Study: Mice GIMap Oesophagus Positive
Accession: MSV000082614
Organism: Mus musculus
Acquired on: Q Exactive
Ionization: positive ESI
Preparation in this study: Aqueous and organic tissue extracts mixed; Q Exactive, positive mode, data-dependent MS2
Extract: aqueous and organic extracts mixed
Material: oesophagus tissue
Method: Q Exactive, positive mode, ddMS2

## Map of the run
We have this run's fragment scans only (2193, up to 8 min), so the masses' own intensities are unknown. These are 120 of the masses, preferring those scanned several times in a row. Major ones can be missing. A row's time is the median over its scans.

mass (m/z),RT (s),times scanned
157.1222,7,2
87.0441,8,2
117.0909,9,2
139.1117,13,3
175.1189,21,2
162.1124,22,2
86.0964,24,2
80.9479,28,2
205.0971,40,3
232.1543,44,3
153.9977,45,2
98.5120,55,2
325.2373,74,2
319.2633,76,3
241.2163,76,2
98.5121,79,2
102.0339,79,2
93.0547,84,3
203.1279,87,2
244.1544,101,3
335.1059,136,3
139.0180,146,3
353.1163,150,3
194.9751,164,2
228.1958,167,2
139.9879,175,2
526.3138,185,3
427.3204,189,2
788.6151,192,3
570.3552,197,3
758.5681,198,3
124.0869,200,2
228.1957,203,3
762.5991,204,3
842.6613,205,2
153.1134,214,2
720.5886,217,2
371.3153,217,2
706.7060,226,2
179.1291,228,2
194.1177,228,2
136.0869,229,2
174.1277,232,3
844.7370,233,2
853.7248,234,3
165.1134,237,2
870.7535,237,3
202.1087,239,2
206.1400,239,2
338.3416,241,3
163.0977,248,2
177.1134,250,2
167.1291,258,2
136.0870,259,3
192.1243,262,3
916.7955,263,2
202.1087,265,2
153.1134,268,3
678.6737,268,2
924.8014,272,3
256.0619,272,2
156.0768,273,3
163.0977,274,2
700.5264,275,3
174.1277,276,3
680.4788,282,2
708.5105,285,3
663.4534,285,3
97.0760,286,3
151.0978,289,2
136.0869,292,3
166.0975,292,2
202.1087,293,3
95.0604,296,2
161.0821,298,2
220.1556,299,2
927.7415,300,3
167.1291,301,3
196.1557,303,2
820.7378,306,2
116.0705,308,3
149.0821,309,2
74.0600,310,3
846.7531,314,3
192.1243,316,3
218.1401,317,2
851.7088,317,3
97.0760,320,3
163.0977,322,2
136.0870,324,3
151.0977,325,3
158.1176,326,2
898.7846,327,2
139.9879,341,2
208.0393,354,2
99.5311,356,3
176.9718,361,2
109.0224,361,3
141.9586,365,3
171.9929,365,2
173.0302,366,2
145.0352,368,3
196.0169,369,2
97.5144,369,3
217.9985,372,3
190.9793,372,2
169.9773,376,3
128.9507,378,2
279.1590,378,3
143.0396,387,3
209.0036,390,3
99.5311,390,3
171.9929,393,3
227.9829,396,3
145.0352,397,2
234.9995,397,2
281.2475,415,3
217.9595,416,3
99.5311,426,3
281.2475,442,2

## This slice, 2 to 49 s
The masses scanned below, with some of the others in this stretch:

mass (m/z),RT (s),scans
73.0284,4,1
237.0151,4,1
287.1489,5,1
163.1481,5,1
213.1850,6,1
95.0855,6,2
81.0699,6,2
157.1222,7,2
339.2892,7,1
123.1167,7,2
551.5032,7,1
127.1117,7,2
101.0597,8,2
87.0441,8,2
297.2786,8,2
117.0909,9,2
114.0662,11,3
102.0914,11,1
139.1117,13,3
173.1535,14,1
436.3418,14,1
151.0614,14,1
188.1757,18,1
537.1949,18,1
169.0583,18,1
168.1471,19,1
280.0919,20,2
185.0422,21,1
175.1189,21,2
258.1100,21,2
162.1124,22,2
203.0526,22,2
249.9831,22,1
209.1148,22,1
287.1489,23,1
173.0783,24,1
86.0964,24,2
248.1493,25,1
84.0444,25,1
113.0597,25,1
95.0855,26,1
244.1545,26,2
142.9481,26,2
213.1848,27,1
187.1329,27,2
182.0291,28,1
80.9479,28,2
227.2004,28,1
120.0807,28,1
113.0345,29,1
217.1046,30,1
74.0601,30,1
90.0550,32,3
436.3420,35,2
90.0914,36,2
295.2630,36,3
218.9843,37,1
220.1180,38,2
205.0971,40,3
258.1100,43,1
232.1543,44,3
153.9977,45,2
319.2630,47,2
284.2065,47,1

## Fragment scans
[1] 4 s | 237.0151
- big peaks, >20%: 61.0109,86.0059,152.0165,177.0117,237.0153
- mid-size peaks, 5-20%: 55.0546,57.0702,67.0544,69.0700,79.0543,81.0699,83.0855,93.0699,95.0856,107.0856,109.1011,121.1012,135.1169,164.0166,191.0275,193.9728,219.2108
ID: Tentatively 2-(4,5-dihydro-1,3-thiazol-2-yl)-1,3-benzothiazol-6-ol, Oc1ccc2nc(C3=NCCS3)sc2c1 (C10H8N2OS2, [M+H]+). Estimated probability 0.51.
Peaks: 61.0109 = C2H5S+; 79.0543 = C6H7+; 86.0059 = C3H4NS+; 152.0165 = C7H6NOS+ loss of C3H3NS; 164.0166 = C8H6NOS+ loss of C2H3NS; 177.0117 = C8H5N2OS+ loss of C2H4S; 191.0275 = C9H7N2OS+ loss of CH2S; 237.0153 = C10H9N2OS2+ (precursor)
Chance of each structure for C10H8N2OS2 [M+H]+: 2-(4,5-dihydro-1,3-thiazol-2-yl)-1,3-benzothiazol-6-ol, Oc1ccc2nc(C3=NCCS3)sc2c1, p=0.51; 2-(4,5-dihydro-1,3-thiazol-2-yl)-1,2-benzothiazol-3-one, O=c1c2ccccc2sn1C1=NCCS1, p=0.04; 2-(4,5-dihydro-1,3-thiazol-2-yl)-1,3-benzothiazol-4-ol, Oc1cccc2sc(C3=NCCS3)nc12, p=0.04; none of these, p=0.41

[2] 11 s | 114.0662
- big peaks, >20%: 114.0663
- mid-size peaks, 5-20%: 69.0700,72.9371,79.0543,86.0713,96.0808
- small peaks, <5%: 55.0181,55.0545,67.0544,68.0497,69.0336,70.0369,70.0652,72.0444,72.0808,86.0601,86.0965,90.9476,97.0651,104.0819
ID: Ion formula C4H8N3O+; adduct and structure open.

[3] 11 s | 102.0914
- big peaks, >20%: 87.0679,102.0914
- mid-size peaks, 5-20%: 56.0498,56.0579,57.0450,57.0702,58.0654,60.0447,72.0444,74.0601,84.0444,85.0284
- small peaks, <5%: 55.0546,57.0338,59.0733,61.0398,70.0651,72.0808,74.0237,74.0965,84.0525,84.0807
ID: Best ion formula, uncertain: C5H12NO+. Estimated probability 0.80.
Peaks: 56.0498 = C3H6N+ loss of C2H6O; 57.0702 = C4H9+ loss of CH3NO; 58.0654 = C3H8N+ loss of C2H4O; 60.0447 = C2H6NO+ loss of C3H6; 72.0444 = C3H6NO+ loss of C2H6; 74.0601 = C3H8NO+ loss of C2H4; 102.0914 = C5H12NO+ (precursor)

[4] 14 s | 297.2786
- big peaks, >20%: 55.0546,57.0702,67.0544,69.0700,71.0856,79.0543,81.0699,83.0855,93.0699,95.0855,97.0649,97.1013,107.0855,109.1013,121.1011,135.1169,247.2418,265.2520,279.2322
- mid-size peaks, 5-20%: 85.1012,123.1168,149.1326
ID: Tentatively the lipid FA 18:1 methyl ester (C19H36O2, [M+H]+). Estimated probability 0.64.
Peaks: 55.0546 = C4H7+; 57.0702 = C4H9+; 67.0544 = C5H7+; 69.0700 = C5H9+; 71.0856 = C5H11+; 79.0543 = C6H7+; 81.0699 = C6H9+; 83.0855 = C6H11+; 85.1012 = C6H13+; 93.0699 = C7H9+; 95.0855 = C7H11+; 97.0649 = C6H9O+; 97.1013 = C7H13+; 107.0855 = C8H11+; 109.1013 = C8H13+; 121.1011 = C9H13+; 123.1168 = C9H15+; 135.1169 = C10H15+; 149.1326 = C11H17+; 247.2418 = C18H31+; 265.2520 = C18H33O+ loss of CH4O

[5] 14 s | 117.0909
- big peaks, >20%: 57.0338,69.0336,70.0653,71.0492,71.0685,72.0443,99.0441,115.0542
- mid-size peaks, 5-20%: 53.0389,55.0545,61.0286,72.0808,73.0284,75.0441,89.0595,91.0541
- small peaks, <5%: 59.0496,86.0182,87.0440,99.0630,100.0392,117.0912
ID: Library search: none. No formula scored well. Precursor loses C2H4 to 89.0595, C2H6O to 71.0492, C4H8 to 61.0286. Fragments with one fitting formula: 89.0595 C4H9O2+, 75.0441 C3H7O2+, 73.0284 C3H5O2+, 72.0808 C4H10N+, 72.0443 C3H6NO+, 71.0492 C4H7O+, 70.0653 C4H8N+, 61.0286 C2H5O2+, 57.0338 C3H5O+, 55.0545 C4H7+. Commonly read as 70.0653 (proline immonium), though other structures fit.

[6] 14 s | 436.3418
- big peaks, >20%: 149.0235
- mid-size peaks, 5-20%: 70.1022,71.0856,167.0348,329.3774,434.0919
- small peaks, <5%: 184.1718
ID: Ion C26H46NO4+, likely [M+NH4]+ of C26H42O4; structure open. Estimated probability 0.92. Likely class: Benzene and substituted derivatives.
Peaks: 71.0856 = C5H11+; 149.0235 = C8H5O3+; 167.0348 = C8H7O4+
Chance of each structure for C26H42O4 [M+NH4]+: Dinonyl phthalate, CCCCCCCCCOC(=O)c1ccccc1C(=O)OCCCCCCCCC, p=0.11; Octyl decyl phthalate, CCCCCCCCCCOC(=O)c1ccccc1C(=O)OCCCCCCCC, p=0.05; 1-O-heptyl 2-O-undecyl benzene-1,2-dicarboxylate, CCCCCCCCCCCOC(=O)c1ccccc1C(=O)OCCCCCCC, p=0.04; bis(2-ethylheptyl) benzene-1,2-dicarboxylate, CCCCCC(CC)COC(=O)c1ccccc1C(=O)OCC(CC)CCCCC, p=0.03; none of these, p=0.77

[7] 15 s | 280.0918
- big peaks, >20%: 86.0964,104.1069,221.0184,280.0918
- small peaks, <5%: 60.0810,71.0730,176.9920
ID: Neutral formula C8H20NO6P ([M+Na]+); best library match Glycero-3-phosphocholine, SMILES C[N+](C)(C)CCOP(=O)([O-])OCC(O)CO.
Peaks: 60.0810 = C3H10N+ protonated trimethylamine; 86.0964 = C5H12N+; 104.1069 = C5H14NO+ choline; 176.9920 = C3H7NaO5P+; 221.0184 = C5H11NaO6P+ (*CCOP(=O)([O-])OCC(O)CO); 280.0918 = C8H20NNaO6P+ (precursor)

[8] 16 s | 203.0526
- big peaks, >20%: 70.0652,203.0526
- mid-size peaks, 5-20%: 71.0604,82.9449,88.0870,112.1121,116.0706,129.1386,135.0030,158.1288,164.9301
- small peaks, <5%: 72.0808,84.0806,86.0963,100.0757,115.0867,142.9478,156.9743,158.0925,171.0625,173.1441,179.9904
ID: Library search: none. No formula scored well. Fragments with one fitting formula: 71.0604 C3H7N2+.

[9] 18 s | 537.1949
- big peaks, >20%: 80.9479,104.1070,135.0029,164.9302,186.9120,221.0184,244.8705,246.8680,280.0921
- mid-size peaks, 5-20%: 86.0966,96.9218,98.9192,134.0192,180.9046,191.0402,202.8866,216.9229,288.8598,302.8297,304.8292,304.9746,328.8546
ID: Comes out with scan 7, and the two masses fit one molecule, C8H20NO6P, as [M+Na]+ there and [2M+Na]+ here. The ion is then C16H40N2NaO12P2+.

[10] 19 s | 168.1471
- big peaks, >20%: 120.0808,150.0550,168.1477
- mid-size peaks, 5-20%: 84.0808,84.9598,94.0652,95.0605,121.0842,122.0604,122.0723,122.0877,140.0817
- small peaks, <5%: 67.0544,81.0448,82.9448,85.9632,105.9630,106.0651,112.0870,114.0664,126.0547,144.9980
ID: Ion formula C7H19N3Na+; adduct and structure open. Another ion of the same compound would help confirm this. Some main peaks are unassigned, so the spectrum may be mixed.

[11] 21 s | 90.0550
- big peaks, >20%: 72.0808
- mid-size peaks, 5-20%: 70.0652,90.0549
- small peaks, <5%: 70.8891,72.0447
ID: Ion formula C3H8NO2+; adduct and structure open. Some main peaks are unassigned, so the spectrum may be mixed.

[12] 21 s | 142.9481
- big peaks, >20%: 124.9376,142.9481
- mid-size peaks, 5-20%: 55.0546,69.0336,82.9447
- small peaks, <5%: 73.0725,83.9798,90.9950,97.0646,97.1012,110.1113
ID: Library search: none. No formula scored well. Precursor loses H2O to 124.9376.

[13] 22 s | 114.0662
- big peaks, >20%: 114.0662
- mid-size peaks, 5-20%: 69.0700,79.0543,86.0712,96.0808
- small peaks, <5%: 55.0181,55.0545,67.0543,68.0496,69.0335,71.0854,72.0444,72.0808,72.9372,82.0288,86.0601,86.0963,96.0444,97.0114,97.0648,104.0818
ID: Ion formula C4H8N3O+; adduct and structure open.

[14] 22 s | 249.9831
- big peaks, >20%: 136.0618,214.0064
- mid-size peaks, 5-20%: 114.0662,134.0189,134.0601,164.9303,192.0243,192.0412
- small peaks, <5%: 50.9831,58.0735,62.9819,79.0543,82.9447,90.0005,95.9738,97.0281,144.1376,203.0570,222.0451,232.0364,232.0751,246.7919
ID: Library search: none. No formula scored well. Precursor loses HCl to 214.0064.

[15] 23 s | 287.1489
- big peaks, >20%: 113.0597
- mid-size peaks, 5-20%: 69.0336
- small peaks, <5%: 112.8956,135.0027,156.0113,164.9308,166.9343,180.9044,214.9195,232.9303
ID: Ion C14H23O6+, likely [M+H]+ of C14H22O6; structure open. Estimated probability 0.86.
Peaks: 69.0336 = C4H5O+; 113.0597 = C6H9O2+
Chance of each structure for C14H22O6 [M+H]+: C=C(C)C(=O)OCCOCCOCCOC(=O)C(=C)C, p=0.60; C=C(C)C(=O)OC(C)OCCOC(C)OC(=O)C(=C)C, p=0.07; none of these, p=0.33

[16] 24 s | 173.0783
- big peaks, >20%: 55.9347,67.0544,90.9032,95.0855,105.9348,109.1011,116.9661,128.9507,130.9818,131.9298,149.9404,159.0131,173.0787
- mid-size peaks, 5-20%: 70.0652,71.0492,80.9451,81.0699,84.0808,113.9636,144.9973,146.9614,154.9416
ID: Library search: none. No formula scored well. Fragments with one fitting formula: 70.0652 C4H8N+. Commonly read as 70.0652 (proline immonium), though other structures fit.

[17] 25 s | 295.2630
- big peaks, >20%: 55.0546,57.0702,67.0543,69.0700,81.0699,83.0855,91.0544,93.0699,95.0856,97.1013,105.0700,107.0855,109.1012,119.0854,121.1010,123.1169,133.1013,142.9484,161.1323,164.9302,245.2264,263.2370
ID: Tentatively the lipid FA 18:1;O methyl ester (C19H36O3, [M+H-H2O]+). Estimated probability 0.66.
Peaks: 55.0546 = C4H7+; 57.0702 = C4H9+; 67.0543 = C5H7+; 69.0700 = C5H9+; 81.0699 = C6H9+; 83.0855 = C6H11+; 91.0544 = C7H7+; 93.0699 = C7H9+; 95.0856 = C7H11+; 97.1013 = C7H13+; 105.0700 = C8H9+; 107.0855 = C8H11+; 109.1012 = C8H13+; 119.0854 = C9H11+; 121.1010 = C9H13+; 123.1169 = C9H15+; 133.1013 = C10H13+; 161.1323 = C12H17+; 245.2264 = C18H29+; 263.2370 = C18H31O+ loss of CH4O

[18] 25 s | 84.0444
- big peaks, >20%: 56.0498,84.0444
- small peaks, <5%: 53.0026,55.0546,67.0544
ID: Ion C4H6NO+, likely [M+H]+ of C4H5NO; structure open. Estimated probability 0.80.
Peaks: 56.0498 = C3H6N+ loss of CO; 84.0444 = C4H6NO+ (precursor)

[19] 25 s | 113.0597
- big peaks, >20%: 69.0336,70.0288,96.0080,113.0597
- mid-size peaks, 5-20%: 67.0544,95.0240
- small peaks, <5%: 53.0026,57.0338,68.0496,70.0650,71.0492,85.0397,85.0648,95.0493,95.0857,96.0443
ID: Ion C6H9O2+, likely [M+H]+ of C6H8O2; structure open.

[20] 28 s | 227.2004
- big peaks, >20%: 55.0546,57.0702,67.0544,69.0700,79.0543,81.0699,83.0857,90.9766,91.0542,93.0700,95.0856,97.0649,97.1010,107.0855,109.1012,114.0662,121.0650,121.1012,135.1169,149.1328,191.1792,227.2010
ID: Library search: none. No formula scored well. Precursor loses 2 H2O to 191.1792. Fragments with one fitting formula: 109.1012 C8H13+, 97.1010 C7H13+, 97.0649 C6H9O+, 95.0856 C7H11+, 83.0857 C6H11+, 81.0699 C6H9+, 69.0700 C5H9+, 67.0544 C5H7+, 57.0702 C4H9+, 55.0546 C4H7+.

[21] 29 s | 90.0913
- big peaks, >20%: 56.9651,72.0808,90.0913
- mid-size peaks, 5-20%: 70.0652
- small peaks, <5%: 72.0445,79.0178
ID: [M+H]+ of C4H11NO; a weak lead is Dimethylethanolamine, CN(C)CCO or something close to it. Estimated probability 0.51.
Peaks: 72.0808 = C4H10N+ loss of H2O; 90.0913 = C4H12NO+ (precursor)
Chance of each structure for C4H11NO [M+H]+: Dimethylethanolamine, CN(C)CCO, p=0.49; none of these, p=0.51

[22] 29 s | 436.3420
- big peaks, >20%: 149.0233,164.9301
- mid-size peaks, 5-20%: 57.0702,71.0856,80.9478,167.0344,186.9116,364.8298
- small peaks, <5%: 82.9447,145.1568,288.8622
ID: Ion C26H46NO4+, likely [M+NH4]+ of C26H42O4; structure open. A better scan would help confirm this. Estimated probability 0.92.
Peaks: 57.0702 = C4H9+; 71.0856 = C5H11+; 149.0233 = C8H5O3+; 167.0344 = C8H7O4+

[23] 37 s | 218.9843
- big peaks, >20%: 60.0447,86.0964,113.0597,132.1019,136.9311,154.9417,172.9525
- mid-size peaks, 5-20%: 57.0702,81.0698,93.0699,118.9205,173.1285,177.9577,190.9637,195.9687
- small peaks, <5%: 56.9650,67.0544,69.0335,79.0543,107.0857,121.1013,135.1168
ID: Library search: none. No formula scored well.

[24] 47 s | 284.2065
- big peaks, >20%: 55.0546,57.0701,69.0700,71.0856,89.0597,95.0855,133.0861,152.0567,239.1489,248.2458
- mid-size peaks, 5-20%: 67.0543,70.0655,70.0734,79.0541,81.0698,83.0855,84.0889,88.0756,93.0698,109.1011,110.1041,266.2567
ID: Best ion formula, uncertain: C12H30NO6+. The call may need more than this one scan. Estimated probability 0.81.
Peaks: 55.0546 = C4H7+; 57.0701 = C4H9+; 67.0543 = C5H7+; 69.0700 = C5H9+; 71.0856 = C5H11+; 79.0541 = C6H7+; 81.0698 = C6H9+; 83.0855 = C6H11+; 89.0597 = C4H9O2+; 93.0698 = C7H9+; 95.0855 = C7H11+; 109.1011 = C8H13+; 133.0861 = C6H13O3+; 239.1489 = C10H23O6+ loss of C2H7N
Chance of each structure for C12H26O6 [M+NH4]+: 3,6,9,12,15-Pentaoxaheptadecan-1-ol, CCOCCOCCOCCOCCOCCO, p=0.43; none of these, p=0.57

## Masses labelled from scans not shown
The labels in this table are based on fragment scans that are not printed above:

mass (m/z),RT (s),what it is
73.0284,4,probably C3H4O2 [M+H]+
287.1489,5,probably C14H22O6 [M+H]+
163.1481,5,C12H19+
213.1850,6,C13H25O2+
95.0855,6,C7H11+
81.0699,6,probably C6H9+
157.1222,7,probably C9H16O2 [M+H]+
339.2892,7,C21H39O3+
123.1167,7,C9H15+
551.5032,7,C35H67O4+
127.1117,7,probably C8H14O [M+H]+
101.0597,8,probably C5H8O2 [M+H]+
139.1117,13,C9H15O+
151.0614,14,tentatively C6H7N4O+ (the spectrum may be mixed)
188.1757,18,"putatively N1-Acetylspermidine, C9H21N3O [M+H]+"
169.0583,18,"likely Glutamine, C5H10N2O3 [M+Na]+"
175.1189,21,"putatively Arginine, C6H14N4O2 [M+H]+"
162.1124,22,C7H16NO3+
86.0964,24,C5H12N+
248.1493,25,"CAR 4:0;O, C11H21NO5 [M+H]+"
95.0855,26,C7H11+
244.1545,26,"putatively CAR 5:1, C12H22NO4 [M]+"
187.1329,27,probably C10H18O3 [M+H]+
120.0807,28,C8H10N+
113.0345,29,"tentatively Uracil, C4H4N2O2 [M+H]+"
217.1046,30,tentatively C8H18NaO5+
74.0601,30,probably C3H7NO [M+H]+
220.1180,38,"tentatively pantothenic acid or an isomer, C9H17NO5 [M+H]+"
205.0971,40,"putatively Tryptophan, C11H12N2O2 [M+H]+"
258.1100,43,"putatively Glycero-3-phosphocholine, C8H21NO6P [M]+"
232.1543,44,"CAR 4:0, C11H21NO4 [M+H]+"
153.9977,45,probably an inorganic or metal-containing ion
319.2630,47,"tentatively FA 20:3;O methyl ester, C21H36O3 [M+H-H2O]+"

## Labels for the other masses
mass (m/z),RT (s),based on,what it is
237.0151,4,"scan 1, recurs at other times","tentatively 2-(4,5-dihydro-1,3-thiazol-2-yl)-1,3-benzothiazol-6-ol, C10H8N2OS2 [M+H]+ (perhaps background, or a peak's tail)"
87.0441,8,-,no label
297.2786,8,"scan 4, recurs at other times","tentatively FA 18:1 methyl ester, C19H36O2 [M+H]+ (perhaps background, or a peak's tail)"
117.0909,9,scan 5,no label
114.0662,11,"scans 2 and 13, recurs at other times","probably C4H8N3O+ (perhaps background, or a peak's tail)"
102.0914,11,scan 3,tentatively C5H12NO+
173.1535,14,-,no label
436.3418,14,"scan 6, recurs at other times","probably C26H42O4 [M+NH4]+ (perhaps background, or a peak's tail)"
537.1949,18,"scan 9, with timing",probably [2M+Na]+ of the molecule that gives 280.0919 (putatively Glycero-3-phosphocholine)
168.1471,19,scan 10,probably C7H19N3Na+ (the spectrum may be mixed)
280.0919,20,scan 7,"putatively Glycero-3-phosphocholine, C8H20NO6P [M+Na]+"
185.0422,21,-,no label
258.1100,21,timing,probably [M+H]+ of the molecule that gives 280.0919 (putatively Glycero-3-phosphocholine)
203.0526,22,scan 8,no label
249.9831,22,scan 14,no label
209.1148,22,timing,probably [M+Na]+ of the molecule that gives 187.1329 (C10H18O3)
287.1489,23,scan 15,probably C14H22O6 [M+H]+
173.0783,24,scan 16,no label
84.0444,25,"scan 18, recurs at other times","probably C4H5NO [M+H]+ (perhaps background, or a peak's tail)"
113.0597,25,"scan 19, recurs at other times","probably C6H8O2 [M+H]+ (perhaps background, or a peak's tail)"
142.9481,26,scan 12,no label
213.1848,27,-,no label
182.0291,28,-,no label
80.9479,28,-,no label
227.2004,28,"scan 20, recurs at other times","no label (perhaps background, or a peak's tail)"
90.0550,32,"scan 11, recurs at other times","probably C3H8NO2+ (the spectrum may be mixed) (perhaps background, or a peak's tail)"
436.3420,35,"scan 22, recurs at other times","probably C26H42O4 [M+NH4]+ (perhaps background, or a peak's tail)"
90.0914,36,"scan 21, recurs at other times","tentatively Dimethylethanolamine or an isomer, C4H11NO [M+H]+ (perhaps background, or a peak's tail)"
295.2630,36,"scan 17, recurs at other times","tentatively FA 18:1;O methyl ester, C19H36O3 [M+H-H2O]+ (perhaps background, or a peak's tail)"
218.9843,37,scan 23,no label
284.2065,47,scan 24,tentatively C12H30NO6+

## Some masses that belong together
- At 20 s, 3 masses probably come from one molecule, putatively Glycero-3-phosphocholine (C8H20NO6P): 280.0919 [M+Na]+, 258.1100 [M+H]+ and 537.1949 [2M+Na]+.
- At 27 s, 2 masses probably come from one molecule, C10H18O3: 187.1329 [M+H]+ and 209.1148 [M+Na]+.